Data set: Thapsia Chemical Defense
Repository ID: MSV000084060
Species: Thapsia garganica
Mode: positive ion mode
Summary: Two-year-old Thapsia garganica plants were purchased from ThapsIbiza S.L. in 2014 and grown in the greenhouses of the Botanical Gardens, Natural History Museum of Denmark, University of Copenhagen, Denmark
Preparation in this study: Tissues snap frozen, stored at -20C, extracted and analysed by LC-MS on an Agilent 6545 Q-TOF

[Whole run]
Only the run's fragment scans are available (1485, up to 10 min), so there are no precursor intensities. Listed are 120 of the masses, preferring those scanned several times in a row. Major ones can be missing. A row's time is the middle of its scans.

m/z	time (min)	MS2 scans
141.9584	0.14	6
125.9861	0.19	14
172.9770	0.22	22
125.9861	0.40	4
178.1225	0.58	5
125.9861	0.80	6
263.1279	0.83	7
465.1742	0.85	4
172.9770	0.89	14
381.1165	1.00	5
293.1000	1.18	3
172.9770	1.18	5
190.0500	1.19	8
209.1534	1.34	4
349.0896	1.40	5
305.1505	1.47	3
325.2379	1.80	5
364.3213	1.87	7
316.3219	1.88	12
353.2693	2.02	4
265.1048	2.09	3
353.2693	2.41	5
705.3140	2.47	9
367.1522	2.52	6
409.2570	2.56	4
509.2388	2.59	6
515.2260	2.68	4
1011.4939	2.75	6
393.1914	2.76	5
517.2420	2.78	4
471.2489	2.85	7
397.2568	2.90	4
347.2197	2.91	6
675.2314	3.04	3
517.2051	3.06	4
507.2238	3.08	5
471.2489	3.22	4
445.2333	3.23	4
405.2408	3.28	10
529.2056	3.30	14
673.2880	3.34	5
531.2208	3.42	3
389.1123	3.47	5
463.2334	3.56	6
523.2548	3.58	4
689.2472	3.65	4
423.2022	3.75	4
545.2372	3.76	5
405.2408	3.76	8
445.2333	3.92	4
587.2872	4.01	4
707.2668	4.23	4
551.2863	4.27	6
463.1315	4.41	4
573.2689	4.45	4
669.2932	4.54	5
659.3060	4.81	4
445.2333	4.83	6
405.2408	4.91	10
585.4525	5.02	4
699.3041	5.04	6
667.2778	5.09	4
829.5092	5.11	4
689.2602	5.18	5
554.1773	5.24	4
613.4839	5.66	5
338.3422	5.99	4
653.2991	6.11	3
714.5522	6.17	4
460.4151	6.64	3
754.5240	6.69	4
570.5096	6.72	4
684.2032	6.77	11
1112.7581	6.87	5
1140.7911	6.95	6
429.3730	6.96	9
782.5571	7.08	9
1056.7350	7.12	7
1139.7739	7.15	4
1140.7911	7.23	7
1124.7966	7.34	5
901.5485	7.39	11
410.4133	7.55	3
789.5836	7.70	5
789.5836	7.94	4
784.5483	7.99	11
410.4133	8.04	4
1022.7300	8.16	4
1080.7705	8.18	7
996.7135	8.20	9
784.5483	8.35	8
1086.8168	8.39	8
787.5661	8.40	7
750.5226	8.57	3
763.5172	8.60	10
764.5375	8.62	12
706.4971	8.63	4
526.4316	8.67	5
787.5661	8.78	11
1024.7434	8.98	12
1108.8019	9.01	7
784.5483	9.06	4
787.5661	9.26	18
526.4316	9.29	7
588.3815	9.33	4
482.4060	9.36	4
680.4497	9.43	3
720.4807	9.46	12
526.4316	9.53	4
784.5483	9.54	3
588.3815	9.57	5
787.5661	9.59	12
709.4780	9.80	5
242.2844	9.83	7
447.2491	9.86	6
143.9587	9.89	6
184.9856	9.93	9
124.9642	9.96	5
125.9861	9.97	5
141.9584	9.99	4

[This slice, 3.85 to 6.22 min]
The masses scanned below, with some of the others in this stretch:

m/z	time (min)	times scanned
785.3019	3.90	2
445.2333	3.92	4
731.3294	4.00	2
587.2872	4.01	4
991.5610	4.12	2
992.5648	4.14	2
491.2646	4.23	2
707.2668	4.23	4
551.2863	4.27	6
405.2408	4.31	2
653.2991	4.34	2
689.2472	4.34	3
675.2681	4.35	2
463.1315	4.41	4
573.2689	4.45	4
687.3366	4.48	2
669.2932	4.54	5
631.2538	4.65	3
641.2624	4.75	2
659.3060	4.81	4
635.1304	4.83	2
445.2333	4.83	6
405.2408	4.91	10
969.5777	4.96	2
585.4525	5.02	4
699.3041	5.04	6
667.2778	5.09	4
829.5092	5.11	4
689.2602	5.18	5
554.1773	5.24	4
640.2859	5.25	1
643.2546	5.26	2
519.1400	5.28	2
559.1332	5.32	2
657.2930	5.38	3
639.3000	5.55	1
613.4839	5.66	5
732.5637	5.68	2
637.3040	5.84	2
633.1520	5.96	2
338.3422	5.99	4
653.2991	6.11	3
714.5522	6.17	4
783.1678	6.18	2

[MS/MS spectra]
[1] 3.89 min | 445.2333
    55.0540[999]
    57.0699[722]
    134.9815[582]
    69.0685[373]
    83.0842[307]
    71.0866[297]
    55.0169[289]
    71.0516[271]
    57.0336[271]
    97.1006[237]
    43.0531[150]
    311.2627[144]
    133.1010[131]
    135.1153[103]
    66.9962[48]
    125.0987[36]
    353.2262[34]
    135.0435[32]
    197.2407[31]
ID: Ion C20H39NaO7P+, likely [M+Na]+ of C20H39O7P; structure open. A better scan would help confirm this. Confidence 0.91.
Chance of each structure for C20H39O7P [M+Na]+:
CCCCCCC=CCCCCCCCC(=O)OCC(O)COP(=O)(O)OC (in silico): 0.19
something else: 0.81
Assigned peaks:
135.1153: C10H15+
134.9815: CH5NaO4P+
133.1010: C10H13+
97.1006: C7H13+
83.0842: C6H11+
69.0685: C5H9+
57.0699: C4H9+
57.0336: C3H5O+
55.0540: C4H7+
55.0169: C3H3O+
43.0531: C3H7+

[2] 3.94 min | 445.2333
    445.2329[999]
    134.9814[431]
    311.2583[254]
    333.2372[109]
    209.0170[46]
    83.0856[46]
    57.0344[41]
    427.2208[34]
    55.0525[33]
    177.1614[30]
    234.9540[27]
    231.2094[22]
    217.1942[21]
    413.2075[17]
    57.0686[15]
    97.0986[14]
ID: Ion C20H39NaO7P+, likely [M+Na]+ of C20H39O7P; structure open. Confidence 0.89.
Chance of each structure for C20H39O7P [M+Na]+:
CCCCCCC=CCCCCCCCC(=O)OCC(O)COP(=O)(O)OC (in silico): 0.17
something else: 0.83
Assigned peaks:
445.2329: C20H39NaO7P+ precursor
427.2208: C20H37NaO6P+ loss of H2O
333.2372: C19H34NaO3+
311.2583: C19H35O3+
231.2094: C17H27+
217.1942: C16H25+
209.0170: C4H11NaO6P+
134.9814: CH5NaO4P+
83.0856: C6H11+
57.0344: C3H5O+

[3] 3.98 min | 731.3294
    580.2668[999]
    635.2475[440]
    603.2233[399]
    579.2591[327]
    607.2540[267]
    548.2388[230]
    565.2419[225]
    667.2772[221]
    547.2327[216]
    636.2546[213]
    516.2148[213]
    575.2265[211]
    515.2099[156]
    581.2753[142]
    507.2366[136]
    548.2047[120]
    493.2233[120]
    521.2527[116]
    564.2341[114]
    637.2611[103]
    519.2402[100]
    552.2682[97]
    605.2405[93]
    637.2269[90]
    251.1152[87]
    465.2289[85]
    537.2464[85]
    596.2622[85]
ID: Ion C39H47N4O10+, likely [M+H]+ of C39H46N4O10; structure open. A better scan would help confirm this. Confidence 0.78.
Assigned peaks:
667.2772: C37H39N4O8+
635.2475: C36H35N4O7+
607.2540: C34H39O10+
575.2265: C33H35O9+
552.2682: C30H38N3O7+
548.2047: C29H30N3O8+
547.2327: C32H35O8+
516.2148: C29H30N3O6+
515.2099: C25H31N4O8+

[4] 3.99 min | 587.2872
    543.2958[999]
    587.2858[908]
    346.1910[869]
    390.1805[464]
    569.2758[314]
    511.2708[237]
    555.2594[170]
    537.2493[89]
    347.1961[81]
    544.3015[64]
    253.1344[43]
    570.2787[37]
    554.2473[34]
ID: Ion C33H39N4O6+, likely [M+H]+ of C33H38N4O6; structure open. Confidence 0.86. Likely class: Tetrapyrroles and derivatives.
Assigned peaks:
587.2858: C33H39N4O6+ precursor
569.2758: C33H37N4O5+ loss of H2O
555.2594: C32H35N4O5+ loss of CH4O
543.2958: C32H39N4O4+ loss of CO2
537.2493: C32H33N4O4+
511.2708: C31H35N4O3+ loss of C2H4O3
390.1805: C23H24N3O3+
346.1910: C22H24N3O+
253.1344: C16H17N2O+

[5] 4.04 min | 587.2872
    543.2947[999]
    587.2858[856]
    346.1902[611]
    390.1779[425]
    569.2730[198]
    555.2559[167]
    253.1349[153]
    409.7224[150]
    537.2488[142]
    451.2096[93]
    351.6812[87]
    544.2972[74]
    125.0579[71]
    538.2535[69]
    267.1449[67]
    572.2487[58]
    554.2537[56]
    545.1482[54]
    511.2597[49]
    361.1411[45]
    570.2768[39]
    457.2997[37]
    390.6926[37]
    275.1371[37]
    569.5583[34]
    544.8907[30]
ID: Ion C33H39N4O6+, likely [M+H]+ of C33H38N4O6; structure open. Confidence 0.81.
Assigned peaks:
587.2858: C33H39N4O6+ precursor
569.2730: C33H37N4O5+ loss of H2O
555.2559: C32H35N4O5+ loss of CH4O
543.2947: C32H39N4O4+ loss of CO2
537.2488: C32H33N4O4+
511.2597: C32H35N2O4+ loss of CH4N2O2
346.1902: C22H24N3O+
267.1449: C12H19N4O3+

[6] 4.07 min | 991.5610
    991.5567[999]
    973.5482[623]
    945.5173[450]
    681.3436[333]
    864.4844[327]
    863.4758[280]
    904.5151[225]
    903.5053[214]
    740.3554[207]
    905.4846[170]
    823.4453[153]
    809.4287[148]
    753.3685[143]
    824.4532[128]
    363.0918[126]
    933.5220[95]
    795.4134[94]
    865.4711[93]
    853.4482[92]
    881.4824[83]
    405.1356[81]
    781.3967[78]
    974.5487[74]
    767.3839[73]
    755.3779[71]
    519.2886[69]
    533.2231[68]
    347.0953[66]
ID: Mass differences fit H2O to 973.5482, C2H6O to 945.5173.

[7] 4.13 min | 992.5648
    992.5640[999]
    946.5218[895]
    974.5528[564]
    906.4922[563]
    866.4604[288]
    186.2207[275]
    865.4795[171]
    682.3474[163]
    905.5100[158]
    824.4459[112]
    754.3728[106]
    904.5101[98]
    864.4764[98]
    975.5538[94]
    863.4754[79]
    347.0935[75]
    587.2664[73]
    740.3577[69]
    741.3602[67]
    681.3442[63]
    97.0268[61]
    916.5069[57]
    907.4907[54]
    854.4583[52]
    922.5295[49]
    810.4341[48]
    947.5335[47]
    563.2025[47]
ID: Mass differences fit H2O to 974.5528, C2H6O to 946.5218.

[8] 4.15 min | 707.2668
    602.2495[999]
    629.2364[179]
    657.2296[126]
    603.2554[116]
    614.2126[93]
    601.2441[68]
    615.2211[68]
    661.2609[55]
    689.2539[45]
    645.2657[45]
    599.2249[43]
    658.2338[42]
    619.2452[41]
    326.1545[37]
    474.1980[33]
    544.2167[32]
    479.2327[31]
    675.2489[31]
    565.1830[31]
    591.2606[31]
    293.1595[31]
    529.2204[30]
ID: Ion C37H40N4NaO9+, likely [M+Na]+ of C37H40N4O9; structure open. Confidence 0.80. Likely class: Tetrapyrroles and derivatives. Another ion of the same compound would help confirm this.
Assigned peaks:
689.2539: C37H38N4NaO8+ loss of H2O
661.2609: C36H38N4NaO7+ loss of CH2O2
645.2657: C36H38N4NaO6+ loss of CH2O3
619.2452: C37H35N2O7+

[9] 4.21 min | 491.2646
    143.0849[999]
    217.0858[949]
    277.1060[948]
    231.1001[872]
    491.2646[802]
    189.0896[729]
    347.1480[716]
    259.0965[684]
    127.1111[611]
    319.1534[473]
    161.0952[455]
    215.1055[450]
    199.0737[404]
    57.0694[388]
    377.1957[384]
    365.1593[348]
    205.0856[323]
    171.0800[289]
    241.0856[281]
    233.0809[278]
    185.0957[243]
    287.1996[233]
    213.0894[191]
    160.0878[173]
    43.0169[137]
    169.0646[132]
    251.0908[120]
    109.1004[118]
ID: Ion C27H39O8+, likely [M+H]+ of C27H38O8; structure open. A better scan would help confirm this. Confidence 0.76.
Assigned peaks:
491.2646: C27H39O8+ precursor
377.1957: C21H29O6+
365.1593: C19H25O7+
347.1480: C19H23O6+
319.1534: C18H23O5+
287.1996: C19H27O2+
277.1060: C15H17O5+
259.0965: C15H15O4+
251.0908: C13H15O5+
241.0856: C15H13O3+
233.0809: C13H13O4+
231.1001: C14H15O3+
217.0858: C13H13O3+
215.1055: C14H15O2+
213.0894: C14H13O2+
205.0856: C12H13O3+
199.0737: C13H11O2+
189.0896: C12H13O2+
185.0957: C13H13O+
171.0800: C12H11O+
169.0646: C12H9O+
161.0952: C11H13O+
160.0878: C11H12O+•
143.0849: C11H11+
127.1111: C8H15O+
109.1004: C8H13+
57.0694: C4H9+
43.0169: C2H3O+

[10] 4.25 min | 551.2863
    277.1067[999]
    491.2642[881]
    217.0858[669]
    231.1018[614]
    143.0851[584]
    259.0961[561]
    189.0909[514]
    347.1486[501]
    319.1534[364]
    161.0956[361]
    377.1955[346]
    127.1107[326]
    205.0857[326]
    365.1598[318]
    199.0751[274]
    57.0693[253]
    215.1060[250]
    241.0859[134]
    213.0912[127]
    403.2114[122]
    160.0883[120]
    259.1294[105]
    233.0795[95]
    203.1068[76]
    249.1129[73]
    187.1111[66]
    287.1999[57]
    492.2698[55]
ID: Best ion formula, uncertain: C29H43O10+. Confidence 0.78.
Assigned peaks:
491.2642: C27H39O8+ loss of C2H4O2
403.2114: C23H31O6+
377.1955: C21H29O6+
365.1598: C19H25O7+
347.1486: C19H23O6+
319.1534: C18H23O5+
287.1999: C19H27O2+
277.1067: C15H17O5+
259.0961: C15H15O4+
249.1129: C14H17O4+
241.0859: C15H13O3+
233.0795: C13H13O4+
231.1018: C14H15O3+
217.0858: C13H13O3+
215.1060: C14H15O2+
213.0912: C14H13O2+
205.0857: C12H13O3+
203.1068: C13H15O2+
199.0751: C13H11O2+
189.0909: C12H13O2+
187.1111: C13H15O+
161.0956: C11H13O+
160.0883: C11H12O+•
143.0851: C11H11+
127.1107: C8H15O+
57.0693: C4H9+

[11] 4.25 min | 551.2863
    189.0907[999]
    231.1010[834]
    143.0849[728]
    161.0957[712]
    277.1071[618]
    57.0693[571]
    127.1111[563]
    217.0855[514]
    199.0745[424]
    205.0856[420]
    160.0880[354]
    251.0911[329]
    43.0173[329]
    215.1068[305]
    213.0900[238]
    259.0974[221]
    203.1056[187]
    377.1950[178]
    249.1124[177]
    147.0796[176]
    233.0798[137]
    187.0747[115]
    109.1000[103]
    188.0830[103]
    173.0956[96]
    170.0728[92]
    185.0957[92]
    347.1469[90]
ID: Ion C29H43O10+, likely [M+H]+ of C29H42O10; structure open. Confidence 0.81.
Chance of each structure for C29H44O11 [M+H-H2O]+:
CCCCCCCC(=O)OC1C(O)C(C)=C2C1C(C)(OC(C)=O)CC(OC(=O)CCC)C1(O)C2OC(=O)C1(C)O: 0.11
something else: 0.89
Assigned peaks:
377.1950: C21H29O6+
347.1469: C19H23O6+
277.1071: C15H17O5+
259.0974: C15H15O4+
251.0911: C13H15O5+
249.1124: C14H17O4+
233.0798: C13H13O4+
231.1010: C14H15O3+
217.0855: C13H13O3+
215.1068: C14H15O2+
213.0900: C14H13O2+
205.0856: C12H13O3+
203.1056: C13H15O2+
199.0745: C13H11O2+
189.0907: C12H13O2+
188.0830: C12H12O2+•
187.0747: C12H11O2+
185.0957: C13H13O+
173.0956: C12H13O+
161.0957: C11H13O+
160.0880: C11H12O+•
147.0796: C10H11O+
143.0849: C11H11+
127.1111: C8H15O+
109.1000: C8H13+
57.0693: C4H9+
43.0173: C2H3O+

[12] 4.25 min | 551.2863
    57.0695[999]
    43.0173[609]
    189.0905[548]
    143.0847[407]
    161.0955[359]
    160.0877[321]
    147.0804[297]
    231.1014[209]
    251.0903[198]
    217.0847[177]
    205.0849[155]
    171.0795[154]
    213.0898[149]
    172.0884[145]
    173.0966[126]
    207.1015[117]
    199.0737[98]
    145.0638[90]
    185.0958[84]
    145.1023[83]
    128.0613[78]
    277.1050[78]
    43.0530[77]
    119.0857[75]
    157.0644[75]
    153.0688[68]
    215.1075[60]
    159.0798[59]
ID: Best ion formula, uncertain: C29H43O10+. Confidence 0.81.
Assigned peaks:
277.1050: C15H17O5+
251.0903: C13H15O5+
231.1014: C14H15O3+
217.0847: C13H13O3+
215.1075: C14H15O2+
213.0898: C14H13O2+
207.1015: C12H15O3+
205.0849: C12H13O3+
199.0737: C13H11O2+
189.0905: C12H13O2+
185.0958: C13H13O+
173.0966: C12H13O+
172.0884: C12H12O+•
171.0795: C12H11O+
161.0955: C11H13O+
160.0877: C11H12O+•
159.0798: C11H11O+
157.0644: C11H9O+
153.0688: C12H9+
147.0804: C10H11O+
145.0638: C10H9O+
143.0847: C11H11+
119.0857: C9H11+
57.0695: C4H9+
43.0530: C3H7+
43.0173: C2H3O+

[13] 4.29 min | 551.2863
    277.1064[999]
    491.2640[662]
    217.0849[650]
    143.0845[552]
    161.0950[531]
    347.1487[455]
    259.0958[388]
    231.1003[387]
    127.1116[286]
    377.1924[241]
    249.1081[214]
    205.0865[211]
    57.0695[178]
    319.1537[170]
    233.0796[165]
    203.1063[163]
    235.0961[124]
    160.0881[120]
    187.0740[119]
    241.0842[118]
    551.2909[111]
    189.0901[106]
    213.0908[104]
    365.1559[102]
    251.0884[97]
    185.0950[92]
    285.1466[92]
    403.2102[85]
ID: Best ion formula, uncertain: C29H43O10+. Confidence 0.78.
Assigned peaks:
491.2640: C27H39O8+ loss of C2H4O2
403.2102: C23H31O6+
377.1924: C21H29O6+
365.1559: C19H25O7+
347.1487: C19H23O6+
319.1537: C18H23O5+
285.1466: C18H21O3+
277.1064: C15H17O5+
259.0958: C15H15O4+
241.0842: C15H13O3+
235.0961: C13H15O4+
233.0796: C13H13O4+
231.1003: C14H15O3+
217.0849: C13H13O3+
213.0908: C14H13O2+
205.0865: C12H13O3+
203.1063: C13H15O2+
189.0901: C12H13O2+
187.0740: C12H11O2+
185.0950: C13H13O+
161.0950: C11H13O+
160.0881: C11H12O+•
143.0845: C11H11+
127.1116: C8H15O+
57.0695: C4H9+

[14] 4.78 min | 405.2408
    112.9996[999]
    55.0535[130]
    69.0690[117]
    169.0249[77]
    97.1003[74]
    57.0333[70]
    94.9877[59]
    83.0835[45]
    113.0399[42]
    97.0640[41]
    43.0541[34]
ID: Fragments with one fitting formula: 97.1003 C7H13+, 69.0690 C5H9+, 57.0333 C3H5O+, 55.0535 C4H7+.

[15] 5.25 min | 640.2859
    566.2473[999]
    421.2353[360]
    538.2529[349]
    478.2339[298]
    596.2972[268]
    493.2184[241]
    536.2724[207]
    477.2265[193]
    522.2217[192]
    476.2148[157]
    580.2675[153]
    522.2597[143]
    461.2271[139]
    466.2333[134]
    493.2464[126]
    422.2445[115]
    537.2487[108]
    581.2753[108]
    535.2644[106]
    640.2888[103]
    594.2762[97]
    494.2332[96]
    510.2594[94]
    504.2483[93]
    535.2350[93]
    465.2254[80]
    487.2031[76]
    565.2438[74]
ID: Mass differences fit CO2 to 596.2972, C6H10O5 to 478.2339.

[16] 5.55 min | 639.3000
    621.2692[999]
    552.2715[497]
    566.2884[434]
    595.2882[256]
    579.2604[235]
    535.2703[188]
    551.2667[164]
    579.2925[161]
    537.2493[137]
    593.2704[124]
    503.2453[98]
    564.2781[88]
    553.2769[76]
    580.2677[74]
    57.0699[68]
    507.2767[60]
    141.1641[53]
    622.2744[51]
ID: Fragments with one fitting formula: 141.1641 C10H21+, 57.0699 C4H9+.

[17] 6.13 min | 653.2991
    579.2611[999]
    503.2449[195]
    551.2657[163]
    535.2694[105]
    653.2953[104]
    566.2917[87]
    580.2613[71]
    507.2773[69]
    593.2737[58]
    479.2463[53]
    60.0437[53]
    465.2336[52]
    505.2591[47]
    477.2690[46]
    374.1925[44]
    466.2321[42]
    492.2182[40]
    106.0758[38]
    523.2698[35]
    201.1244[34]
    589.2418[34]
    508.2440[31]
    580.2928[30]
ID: Best ion formula, uncertain: C37H41N4O7+. Confidence 0.68.
Chance of each structure for C37H40N4O7 [M+H]+:
C=Cc1c2[nH]c(c1C)C=C1N=C(C(=C(O)C(=O)OC)C3=NC(=CC4=NC(=C2)C(C)=C4CC)C(C)=C3C(=O)OC)C(CCC(=O)OC)C1C: 0.12
C=Cc1c(C)c2cc3nc(c4c5nc(cc6[nH]c(cc1[nH]2)c(C)c6CC)C(C)=C5C(=O)OC4(OC)C(=O)OC)C(CCC(=O)OC)C3C: 0.07
C=CC1=C(C)C2=NC1=CC1=NC(=C(CC)C1=CO)C=C1N=C(C(CC(=O)OC)=C3NC(=C2)C(C)C3CCC(=O)OC)C(C(=O)OC)=C1C: 0.05
something else: 0.76
Assigned peaks:
653.2953: C37H41N4O7+ precursor
593.2737: C35H37N4O5+ loss of C2H4O2
579.2611: C34H35N4O5+ loss of C3H6O2
566.2917: C36H40NO5+ loss of CHN3O2
551.2657: C33H35N4O4+
466.2321: C26H32N3O5+
60.0437: C2H6NO+

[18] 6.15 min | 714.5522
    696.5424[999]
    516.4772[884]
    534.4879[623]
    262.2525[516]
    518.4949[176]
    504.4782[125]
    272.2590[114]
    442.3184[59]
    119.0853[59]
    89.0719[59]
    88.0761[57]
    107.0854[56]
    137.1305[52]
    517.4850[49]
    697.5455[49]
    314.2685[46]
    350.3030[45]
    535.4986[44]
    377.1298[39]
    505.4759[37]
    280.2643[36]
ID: Tentatively the lipid HexCer 34:2;O3 (C40H75NO9, [M+H]+). Confidence 0.58.
Assigned peaks:
696.5424: C40H74NO8+ loss of H2O
534.4879: C34H64NO3+
518.4949: C34H64NO2+
516.4772: C34H62NO2+
504.4782: C33H62NO2+
442.3184: C24H44NO6+
350.3030: C22H40NO2+
314.2685: C18H36NO3+
272.2590: C16H34NO2+
262.2525: C18H32N+
119.0853: C9H11+
107.0854: C8H11+
88.0761: C4H10NO+

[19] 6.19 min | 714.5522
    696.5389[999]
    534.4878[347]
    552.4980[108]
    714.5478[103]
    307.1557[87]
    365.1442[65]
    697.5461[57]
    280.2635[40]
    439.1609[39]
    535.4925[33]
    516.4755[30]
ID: Tentatively the lipid HexCer 34:2;O3 (C40H75NO9, [M+H]+). Confidence 0.67.
Assigned peaks:
714.5478: C40H76NO9+ precursor
696.5389: C40H74NO8+ loss of H2O
552.4980: C34H66NO4+
534.4878: C34H64NO3+

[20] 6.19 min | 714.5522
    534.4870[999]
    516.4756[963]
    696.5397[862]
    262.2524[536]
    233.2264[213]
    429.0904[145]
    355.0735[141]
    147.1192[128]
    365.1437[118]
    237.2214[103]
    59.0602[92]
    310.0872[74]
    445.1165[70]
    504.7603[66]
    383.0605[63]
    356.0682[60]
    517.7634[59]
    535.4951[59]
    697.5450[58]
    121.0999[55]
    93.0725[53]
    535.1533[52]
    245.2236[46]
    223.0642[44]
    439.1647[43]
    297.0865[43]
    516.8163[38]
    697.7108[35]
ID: Tentatively the lipid HexCer 34:2;O3 (C40H75NO9, [M+H]+). Confidence 0.57.
Assigned peaks:
696.5397: C40H74NO8+ loss of H2O
534.4870: C34H64NO3+
516.4756: C34H62NO2+
262.2524: C18H32N+
237.2214: C16H29O+
233.2264: C17H29+
121.0999: C9H13+

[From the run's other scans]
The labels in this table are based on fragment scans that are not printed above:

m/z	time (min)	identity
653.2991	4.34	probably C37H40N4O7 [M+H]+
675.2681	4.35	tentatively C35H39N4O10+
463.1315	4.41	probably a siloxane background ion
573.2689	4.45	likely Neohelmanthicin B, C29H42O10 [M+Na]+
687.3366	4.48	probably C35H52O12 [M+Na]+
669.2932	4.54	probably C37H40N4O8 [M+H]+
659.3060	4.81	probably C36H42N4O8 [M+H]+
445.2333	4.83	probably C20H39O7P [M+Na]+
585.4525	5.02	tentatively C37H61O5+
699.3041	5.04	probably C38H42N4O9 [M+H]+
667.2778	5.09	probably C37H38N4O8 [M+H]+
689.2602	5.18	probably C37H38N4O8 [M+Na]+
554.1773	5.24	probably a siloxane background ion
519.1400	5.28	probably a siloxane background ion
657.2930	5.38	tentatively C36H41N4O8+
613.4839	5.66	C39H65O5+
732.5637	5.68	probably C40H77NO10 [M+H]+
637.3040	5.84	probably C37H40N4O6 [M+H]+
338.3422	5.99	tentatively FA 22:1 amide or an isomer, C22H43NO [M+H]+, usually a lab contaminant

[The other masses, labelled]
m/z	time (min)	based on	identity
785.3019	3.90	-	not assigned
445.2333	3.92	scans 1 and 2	probably C20H39O7P [M+Na]+
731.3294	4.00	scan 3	probably C39H46N4O10 [M+H]+
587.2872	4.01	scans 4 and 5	probably C33H38N4O6 [M+H]+
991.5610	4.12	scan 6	not assigned
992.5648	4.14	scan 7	not assigned
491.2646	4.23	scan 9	probably C27H38O8 [M+H]+
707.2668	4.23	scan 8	probably C37H40N4O9 [M+Na]+
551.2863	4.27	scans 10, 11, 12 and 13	probably C29H42O10 [M+H]+
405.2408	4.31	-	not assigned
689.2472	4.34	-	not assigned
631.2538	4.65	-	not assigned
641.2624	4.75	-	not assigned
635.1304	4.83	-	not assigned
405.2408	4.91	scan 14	not assigned
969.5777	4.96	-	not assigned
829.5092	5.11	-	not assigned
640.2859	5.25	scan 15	not assigned
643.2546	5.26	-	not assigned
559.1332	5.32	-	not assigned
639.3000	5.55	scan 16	not assigned
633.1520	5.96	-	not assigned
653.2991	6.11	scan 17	tentatively C37H41N4O7+
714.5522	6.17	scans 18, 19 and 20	tentatively HexCer 34:2;O3, C40H75NO9 [M+H]+
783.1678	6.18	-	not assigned